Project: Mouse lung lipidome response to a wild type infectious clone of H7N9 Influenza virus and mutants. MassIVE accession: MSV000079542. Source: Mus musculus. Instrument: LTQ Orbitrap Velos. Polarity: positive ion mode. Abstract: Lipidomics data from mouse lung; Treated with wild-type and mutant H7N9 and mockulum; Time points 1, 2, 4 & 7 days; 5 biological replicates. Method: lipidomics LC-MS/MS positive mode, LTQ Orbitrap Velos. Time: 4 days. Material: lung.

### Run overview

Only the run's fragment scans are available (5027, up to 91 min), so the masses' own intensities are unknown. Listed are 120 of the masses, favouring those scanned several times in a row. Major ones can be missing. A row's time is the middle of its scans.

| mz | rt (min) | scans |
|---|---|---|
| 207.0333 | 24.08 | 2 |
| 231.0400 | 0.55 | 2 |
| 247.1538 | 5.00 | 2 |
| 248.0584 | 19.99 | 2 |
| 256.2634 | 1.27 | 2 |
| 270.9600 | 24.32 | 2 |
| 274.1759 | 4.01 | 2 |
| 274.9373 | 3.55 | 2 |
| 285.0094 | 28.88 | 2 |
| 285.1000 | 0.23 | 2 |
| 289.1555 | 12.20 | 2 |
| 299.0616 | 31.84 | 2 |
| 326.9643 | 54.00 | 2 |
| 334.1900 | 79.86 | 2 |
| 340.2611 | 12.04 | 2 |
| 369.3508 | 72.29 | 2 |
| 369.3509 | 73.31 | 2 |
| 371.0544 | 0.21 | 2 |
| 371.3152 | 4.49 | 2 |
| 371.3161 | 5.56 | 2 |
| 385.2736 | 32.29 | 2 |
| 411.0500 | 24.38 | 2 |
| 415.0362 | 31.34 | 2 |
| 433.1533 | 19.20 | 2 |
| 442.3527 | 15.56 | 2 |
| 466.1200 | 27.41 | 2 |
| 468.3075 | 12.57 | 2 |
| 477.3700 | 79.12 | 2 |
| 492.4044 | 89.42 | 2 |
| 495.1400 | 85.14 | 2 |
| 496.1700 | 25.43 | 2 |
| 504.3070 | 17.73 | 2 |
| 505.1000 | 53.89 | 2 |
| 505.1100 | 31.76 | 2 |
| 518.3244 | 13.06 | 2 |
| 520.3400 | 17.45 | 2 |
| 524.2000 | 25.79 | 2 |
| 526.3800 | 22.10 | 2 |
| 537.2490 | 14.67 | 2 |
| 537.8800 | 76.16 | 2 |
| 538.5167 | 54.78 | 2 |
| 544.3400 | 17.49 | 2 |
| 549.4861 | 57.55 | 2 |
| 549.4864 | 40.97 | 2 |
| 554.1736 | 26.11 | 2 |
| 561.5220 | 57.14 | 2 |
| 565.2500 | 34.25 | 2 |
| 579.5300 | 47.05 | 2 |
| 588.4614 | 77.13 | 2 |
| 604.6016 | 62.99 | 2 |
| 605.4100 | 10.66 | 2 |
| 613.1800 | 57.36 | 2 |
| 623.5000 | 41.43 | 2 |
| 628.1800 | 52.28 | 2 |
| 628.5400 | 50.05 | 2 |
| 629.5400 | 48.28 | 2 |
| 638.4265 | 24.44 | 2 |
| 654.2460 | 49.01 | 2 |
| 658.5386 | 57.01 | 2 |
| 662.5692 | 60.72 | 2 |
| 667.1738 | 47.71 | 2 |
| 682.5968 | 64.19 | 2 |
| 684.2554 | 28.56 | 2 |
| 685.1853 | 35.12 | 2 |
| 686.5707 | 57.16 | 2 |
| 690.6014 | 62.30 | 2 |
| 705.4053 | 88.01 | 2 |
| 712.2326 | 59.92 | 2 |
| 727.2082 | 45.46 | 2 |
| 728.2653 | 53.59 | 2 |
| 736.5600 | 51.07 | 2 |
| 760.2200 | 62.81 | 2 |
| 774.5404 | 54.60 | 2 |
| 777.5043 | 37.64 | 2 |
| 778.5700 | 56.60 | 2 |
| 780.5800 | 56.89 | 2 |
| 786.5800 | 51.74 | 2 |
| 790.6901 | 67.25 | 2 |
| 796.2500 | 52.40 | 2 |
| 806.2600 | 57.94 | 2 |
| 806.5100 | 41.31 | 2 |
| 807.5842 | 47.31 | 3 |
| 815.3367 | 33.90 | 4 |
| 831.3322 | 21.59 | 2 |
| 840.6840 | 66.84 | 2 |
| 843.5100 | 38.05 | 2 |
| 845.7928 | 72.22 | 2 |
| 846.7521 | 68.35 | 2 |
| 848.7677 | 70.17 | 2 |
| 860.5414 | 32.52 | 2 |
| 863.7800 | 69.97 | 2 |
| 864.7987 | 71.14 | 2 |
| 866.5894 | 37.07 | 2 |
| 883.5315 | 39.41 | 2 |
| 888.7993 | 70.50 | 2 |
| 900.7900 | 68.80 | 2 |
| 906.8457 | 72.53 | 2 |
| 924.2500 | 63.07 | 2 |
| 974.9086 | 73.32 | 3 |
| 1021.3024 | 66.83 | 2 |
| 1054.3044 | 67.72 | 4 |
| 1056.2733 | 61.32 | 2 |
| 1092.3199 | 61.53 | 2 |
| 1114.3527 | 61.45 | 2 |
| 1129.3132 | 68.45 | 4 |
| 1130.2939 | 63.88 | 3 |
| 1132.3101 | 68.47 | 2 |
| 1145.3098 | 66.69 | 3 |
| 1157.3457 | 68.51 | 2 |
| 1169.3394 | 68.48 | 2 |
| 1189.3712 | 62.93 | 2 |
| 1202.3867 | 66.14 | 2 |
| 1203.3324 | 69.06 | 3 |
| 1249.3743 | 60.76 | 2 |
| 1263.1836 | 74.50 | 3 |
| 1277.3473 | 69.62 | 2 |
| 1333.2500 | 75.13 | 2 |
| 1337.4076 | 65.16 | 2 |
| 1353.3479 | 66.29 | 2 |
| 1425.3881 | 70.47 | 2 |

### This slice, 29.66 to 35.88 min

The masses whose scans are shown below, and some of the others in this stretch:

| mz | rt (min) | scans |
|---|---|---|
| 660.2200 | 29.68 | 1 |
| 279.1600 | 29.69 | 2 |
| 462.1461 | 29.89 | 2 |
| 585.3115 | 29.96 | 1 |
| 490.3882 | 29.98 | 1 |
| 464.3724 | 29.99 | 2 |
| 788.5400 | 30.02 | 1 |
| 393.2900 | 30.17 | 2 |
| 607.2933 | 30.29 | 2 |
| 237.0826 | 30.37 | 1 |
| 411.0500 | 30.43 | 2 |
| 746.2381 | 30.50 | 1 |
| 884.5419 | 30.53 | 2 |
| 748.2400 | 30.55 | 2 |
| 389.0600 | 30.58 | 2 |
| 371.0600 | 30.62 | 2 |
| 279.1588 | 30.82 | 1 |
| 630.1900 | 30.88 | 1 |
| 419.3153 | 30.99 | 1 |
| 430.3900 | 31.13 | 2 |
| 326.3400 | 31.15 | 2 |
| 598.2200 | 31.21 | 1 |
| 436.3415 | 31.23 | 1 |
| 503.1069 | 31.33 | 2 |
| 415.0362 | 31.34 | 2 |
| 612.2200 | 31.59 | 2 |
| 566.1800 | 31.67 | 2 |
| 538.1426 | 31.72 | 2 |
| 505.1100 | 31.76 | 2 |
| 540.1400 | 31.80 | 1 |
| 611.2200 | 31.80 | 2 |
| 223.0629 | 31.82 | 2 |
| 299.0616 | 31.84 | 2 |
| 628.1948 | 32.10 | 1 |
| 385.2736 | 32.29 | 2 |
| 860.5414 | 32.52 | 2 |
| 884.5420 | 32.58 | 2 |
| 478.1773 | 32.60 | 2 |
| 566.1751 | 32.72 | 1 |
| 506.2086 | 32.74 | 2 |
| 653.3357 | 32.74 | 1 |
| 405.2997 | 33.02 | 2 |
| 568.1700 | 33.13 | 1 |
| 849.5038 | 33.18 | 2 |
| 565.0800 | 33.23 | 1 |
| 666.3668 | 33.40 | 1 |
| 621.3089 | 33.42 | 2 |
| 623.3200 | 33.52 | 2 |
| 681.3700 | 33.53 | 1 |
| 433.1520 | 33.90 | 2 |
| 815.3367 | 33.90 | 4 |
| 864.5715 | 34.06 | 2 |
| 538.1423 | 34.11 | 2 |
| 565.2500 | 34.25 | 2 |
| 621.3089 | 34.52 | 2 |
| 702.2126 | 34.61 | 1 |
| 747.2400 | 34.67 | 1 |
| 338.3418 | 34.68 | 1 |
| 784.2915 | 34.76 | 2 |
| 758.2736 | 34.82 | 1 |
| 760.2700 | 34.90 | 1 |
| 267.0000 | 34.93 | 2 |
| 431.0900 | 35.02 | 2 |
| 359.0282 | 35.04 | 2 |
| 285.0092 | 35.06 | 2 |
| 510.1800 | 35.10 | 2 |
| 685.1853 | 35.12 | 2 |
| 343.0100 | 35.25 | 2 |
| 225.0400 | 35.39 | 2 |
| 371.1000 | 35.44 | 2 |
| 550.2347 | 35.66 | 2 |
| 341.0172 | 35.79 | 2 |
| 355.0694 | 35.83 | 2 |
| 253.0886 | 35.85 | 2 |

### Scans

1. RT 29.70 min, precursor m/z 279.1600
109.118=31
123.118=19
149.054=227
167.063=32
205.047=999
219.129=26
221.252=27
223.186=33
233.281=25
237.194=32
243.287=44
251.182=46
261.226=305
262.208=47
Composition C16H23O4+; not identified further. A better scan would help confirm this. Some main peaks are unassigned, so the spectrum may be mixed.

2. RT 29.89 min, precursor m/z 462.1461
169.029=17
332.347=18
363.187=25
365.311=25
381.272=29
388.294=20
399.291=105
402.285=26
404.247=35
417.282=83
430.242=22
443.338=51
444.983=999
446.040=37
Reads as siloxane background ion. A better scan would help confirm this.

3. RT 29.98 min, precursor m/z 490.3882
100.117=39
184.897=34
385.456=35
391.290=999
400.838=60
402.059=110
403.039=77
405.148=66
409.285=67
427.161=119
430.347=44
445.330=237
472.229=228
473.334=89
Tentative composition C30H52NO4+.

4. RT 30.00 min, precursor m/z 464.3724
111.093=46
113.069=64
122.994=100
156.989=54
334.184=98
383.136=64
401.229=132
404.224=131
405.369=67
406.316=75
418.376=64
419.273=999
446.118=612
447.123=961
Tentative composition C28H50NO4+. Some main peaks are unassigned, so the spectrum may be mixed.

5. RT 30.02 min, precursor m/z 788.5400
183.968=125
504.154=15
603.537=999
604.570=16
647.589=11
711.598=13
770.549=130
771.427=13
Fragments are those of a phosphatidylserine. Mass fits PS 36:2, C42H78NO10P, as [M+H]+.
Peak assignments: m/z 603.537 C39H71O4+

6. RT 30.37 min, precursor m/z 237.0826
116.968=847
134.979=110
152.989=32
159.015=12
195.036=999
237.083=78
Reads as inorganic or metal-containing ion.

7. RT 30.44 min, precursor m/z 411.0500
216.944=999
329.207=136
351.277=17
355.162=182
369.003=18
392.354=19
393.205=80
Candidate ion formulas, none certain: C19H16NaO7S+, score 0.14.

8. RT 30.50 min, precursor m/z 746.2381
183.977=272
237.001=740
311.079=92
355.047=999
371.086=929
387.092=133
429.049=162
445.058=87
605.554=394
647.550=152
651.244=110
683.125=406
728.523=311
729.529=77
Candidate ion formulas, none certain: C30H46NNaO17P+, score 0.09.

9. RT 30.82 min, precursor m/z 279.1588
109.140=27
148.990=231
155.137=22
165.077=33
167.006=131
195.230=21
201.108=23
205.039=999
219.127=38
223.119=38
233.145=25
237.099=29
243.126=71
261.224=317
Composition C16H23O4+; not identified further. A better scan would help confirm this. Some main peaks are unassigned, so the spectrum may be mixed.

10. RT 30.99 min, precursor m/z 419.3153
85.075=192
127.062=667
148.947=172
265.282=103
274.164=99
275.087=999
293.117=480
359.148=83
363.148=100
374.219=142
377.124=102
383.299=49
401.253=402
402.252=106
Tentative composition C26H43O4+. A better scan would help confirm this. Some main peaks are unassigned, so the spectrum may be mixed.

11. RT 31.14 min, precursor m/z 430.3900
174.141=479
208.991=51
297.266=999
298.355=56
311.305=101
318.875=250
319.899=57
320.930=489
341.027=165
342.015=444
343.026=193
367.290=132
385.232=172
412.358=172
Composition C25H52NO4+; not identified further. A better scan would help confirm this.

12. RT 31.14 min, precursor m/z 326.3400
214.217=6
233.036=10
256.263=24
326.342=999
Tentative composition C21H44NO+.
Peak assignments: m/z 214.217 C13H28NO+; m/z 256.263 C16H34NO+ loss of C5H10; m/z 326.342 C21H44NO+ precursor

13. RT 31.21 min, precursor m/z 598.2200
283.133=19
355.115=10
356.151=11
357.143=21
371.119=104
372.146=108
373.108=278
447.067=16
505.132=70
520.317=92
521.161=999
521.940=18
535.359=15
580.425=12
Candidate ion formulas, none certain: C30H36N3O8S+, score 0.14.

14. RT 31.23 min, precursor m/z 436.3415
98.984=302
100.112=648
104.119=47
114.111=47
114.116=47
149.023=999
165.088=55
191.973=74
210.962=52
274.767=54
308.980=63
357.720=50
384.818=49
Tentative composition C26H46NO4+. This ion alone may not settle the call.
Peak assignments: m/z 149.023 C8H5O3+

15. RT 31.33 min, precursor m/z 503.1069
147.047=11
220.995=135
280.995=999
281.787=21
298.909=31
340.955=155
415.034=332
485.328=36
Reads as siloxane background ion. A better scan would help confirm this.

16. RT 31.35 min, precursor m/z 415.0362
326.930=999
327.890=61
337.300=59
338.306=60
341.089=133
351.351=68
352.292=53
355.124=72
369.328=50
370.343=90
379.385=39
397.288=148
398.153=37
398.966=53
Reads as inorganic or metal-containing ion. A better scan would help confirm this.

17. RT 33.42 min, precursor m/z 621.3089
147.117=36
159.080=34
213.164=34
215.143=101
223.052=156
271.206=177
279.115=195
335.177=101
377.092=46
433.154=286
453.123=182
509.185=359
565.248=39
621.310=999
Ion C33H51O7P2+, likely [M+H]+ of C33H50O7P2; structure open. Class: Benzene and substituted derivatives.
Peak assignments: m/z 147.117 C11H15+; m/z 159.080 C11H11O+; m/z 213.164 C16H21+; m/z 215.143 C15H19O+; m/z 223.052 C11H12O3P+; m/z 271.206 C19H27O+; m/z 279.115 C15H20O3P+; m/z 335.177 C19H28O3P+; m/z 377.092 C15H23O7P2+; m/z 433.154 C19H31O7P2+; m/z 453.123 C21H27O7P2+; m/z 509.185 C25H35O7P2+; m/z 565.248 C29H43O7P2+ loss of C4H8; m/z 621.310 C33H51O7P2+ precursor

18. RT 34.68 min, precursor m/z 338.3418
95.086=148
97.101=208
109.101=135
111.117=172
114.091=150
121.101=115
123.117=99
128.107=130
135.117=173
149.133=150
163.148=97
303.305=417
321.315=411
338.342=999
Ion C22H44NO+, likely [M+H]+ of C22H43NO; structure open. Class: Fatty Acyls.
Peak assignments: m/z 95.086 C7H11+; m/z 97.101 C7H13+; m/z 109.101 C8H13+; m/z 111.117 C8H15+; m/z 114.091 C6H12NO+; m/z 121.101 C9H13+; m/z 123.117 C9H15+; m/z 128.107 C7H14NO+; m/z 135.117 C10H15+; m/z 149.133 C11H17+; m/z 163.148 C12H19+; m/z 303.305 C22H39+ loss of H2O + NH3; m/z 321.315 C22H41O+ loss of NH3; m/z 338.342 C22H44NO+ precursor

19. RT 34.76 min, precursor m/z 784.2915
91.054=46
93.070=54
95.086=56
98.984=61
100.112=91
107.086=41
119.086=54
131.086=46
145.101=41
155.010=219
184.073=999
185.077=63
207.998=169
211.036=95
Small ions: 119.086 C9H11+, 100.112 C6H14N+, 95.086 C7H11+, 93.070 C7H9+.

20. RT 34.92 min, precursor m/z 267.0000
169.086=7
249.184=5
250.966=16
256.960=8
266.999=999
Reads as inorganic or metal-containing ion. A better scan would help confirm this.

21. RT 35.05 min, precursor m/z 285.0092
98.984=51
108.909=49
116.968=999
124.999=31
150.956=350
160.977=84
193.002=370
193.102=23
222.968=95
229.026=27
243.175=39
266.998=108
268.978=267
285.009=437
Reads as inorganic or metal-containing ion.

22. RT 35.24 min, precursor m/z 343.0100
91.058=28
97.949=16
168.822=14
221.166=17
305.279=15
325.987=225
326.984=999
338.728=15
Reads as inorganic or metal-containing ion.

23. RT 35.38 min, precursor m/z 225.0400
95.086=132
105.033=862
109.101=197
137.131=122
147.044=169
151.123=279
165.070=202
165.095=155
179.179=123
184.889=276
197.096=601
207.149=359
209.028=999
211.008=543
Not annotated.

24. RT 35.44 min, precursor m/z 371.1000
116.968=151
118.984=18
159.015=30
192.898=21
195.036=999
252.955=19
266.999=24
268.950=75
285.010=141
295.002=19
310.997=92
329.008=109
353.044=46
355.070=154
Reads as siloxane background ion. A better scan would help confirm this.

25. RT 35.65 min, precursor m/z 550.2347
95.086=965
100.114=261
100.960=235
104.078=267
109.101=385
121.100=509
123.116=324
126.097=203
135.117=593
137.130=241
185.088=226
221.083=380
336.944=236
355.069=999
Reads as siloxane background ion. A better scan would help confirm this.

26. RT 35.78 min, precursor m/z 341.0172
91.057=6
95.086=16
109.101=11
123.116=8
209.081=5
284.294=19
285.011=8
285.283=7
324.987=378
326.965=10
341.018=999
Candidate ion formulas, none certain: C12H15Cl2O7+, score 0.10.

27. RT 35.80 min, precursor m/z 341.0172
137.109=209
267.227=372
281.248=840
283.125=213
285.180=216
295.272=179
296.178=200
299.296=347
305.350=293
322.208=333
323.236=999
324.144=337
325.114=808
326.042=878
Unknown.

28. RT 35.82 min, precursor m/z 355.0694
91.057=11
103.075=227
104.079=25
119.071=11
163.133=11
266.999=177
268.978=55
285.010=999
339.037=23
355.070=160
Reads as siloxane background ion.

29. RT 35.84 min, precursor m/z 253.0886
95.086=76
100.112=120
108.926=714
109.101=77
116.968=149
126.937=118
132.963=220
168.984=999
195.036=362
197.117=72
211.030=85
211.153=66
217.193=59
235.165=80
Small ions: 109.101 C8H13+, 95.086 C7H11+.

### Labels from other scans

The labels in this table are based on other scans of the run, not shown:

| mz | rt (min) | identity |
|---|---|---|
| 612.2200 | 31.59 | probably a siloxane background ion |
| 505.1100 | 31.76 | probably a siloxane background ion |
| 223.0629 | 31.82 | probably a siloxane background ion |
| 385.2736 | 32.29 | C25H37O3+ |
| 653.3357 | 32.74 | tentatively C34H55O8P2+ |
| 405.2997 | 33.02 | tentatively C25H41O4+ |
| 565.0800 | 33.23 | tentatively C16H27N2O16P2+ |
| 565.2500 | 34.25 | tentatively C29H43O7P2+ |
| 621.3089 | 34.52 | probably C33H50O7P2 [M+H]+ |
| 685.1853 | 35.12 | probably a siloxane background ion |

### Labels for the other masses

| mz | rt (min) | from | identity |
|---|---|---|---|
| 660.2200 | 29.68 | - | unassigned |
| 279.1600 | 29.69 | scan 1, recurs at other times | probably C16H23O4+ (the spectrum may be mixed) (perhaps background, or a peak's tail) |
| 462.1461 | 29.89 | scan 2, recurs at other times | probably a siloxane background ion (perhaps background, or a peak's tail) |
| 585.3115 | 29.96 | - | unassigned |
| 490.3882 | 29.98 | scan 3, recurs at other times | tentatively C30H52NO4+ (perhaps background, or a peak's tail) |
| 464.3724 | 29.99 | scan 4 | tentatively C28H50NO4+ (the spectrum may be mixed) |
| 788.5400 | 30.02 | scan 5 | PS 36:2, C42H78NO10P [M+H]+ |
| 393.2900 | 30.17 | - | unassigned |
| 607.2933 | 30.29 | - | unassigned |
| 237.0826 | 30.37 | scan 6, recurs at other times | probably an inorganic or metal-containing ion (perhaps background, or a peak's tail) |
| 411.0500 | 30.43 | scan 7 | unassigned |
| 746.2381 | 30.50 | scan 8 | unassigned |
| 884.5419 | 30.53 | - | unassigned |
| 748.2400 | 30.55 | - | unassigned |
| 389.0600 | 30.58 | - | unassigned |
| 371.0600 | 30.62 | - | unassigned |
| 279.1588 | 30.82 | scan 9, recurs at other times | probably C16H23O4+ (the spectrum may be mixed) (perhaps background, or a peak's tail) |
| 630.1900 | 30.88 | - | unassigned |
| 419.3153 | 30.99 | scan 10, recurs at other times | tentatively C26H43O4+ (the spectrum may be mixed) (perhaps background, or a peak's tail) |
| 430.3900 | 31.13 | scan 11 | probably C25H52NO4+ |
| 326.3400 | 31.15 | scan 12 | tentatively C21H44NO+ |
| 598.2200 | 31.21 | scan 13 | unassigned |
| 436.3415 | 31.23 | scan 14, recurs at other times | tentatively C26H46NO4+ (perhaps background, or a peak's tail) |
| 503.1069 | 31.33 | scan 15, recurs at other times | probably a siloxane background ion (perhaps background, or a peak's tail) |
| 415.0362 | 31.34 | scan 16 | probably an inorganic or metal-containing ion |
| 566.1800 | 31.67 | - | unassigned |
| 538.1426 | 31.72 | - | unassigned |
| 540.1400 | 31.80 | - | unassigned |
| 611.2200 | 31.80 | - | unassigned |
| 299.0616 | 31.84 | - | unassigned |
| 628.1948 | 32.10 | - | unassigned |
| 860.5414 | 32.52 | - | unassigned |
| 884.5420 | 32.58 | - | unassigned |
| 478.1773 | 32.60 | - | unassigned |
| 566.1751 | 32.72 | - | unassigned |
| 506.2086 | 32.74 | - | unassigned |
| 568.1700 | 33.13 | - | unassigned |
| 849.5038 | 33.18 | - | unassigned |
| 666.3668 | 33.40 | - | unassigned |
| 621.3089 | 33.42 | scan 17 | probably C33H50O7P2 [M+H]+ |
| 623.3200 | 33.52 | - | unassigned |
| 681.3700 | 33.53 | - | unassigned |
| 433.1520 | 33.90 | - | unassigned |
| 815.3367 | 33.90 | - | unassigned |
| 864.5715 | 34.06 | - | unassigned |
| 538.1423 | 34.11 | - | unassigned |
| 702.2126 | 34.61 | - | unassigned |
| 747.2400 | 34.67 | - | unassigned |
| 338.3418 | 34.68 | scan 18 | probably C22H43NO [M+H]+ |
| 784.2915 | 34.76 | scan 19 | unassigned |
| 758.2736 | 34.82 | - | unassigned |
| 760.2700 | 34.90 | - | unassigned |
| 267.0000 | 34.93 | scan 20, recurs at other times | probably an inorganic or metal-containing ion (perhaps background, or a peak's tail) |
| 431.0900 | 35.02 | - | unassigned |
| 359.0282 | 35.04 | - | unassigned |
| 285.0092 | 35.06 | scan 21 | probably an inorganic or metal-containing ion |
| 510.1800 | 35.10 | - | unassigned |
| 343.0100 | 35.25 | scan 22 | probably an inorganic or metal-containing ion |
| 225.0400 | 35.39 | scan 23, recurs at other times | unassigned (perhaps background, or a peak's tail) |
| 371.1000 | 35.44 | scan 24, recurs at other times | probably a siloxane background ion (perhaps background, or a peak's tail) |
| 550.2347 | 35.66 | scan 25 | probably a siloxane background ion |
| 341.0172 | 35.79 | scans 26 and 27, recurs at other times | unassigned (perhaps background, or a peak's tail) |
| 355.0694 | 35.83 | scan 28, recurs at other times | probably a siloxane background ion (perhaps background, or a peak's tail) |
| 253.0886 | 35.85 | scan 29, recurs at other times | unassigned (perhaps background, or a peak's tail) |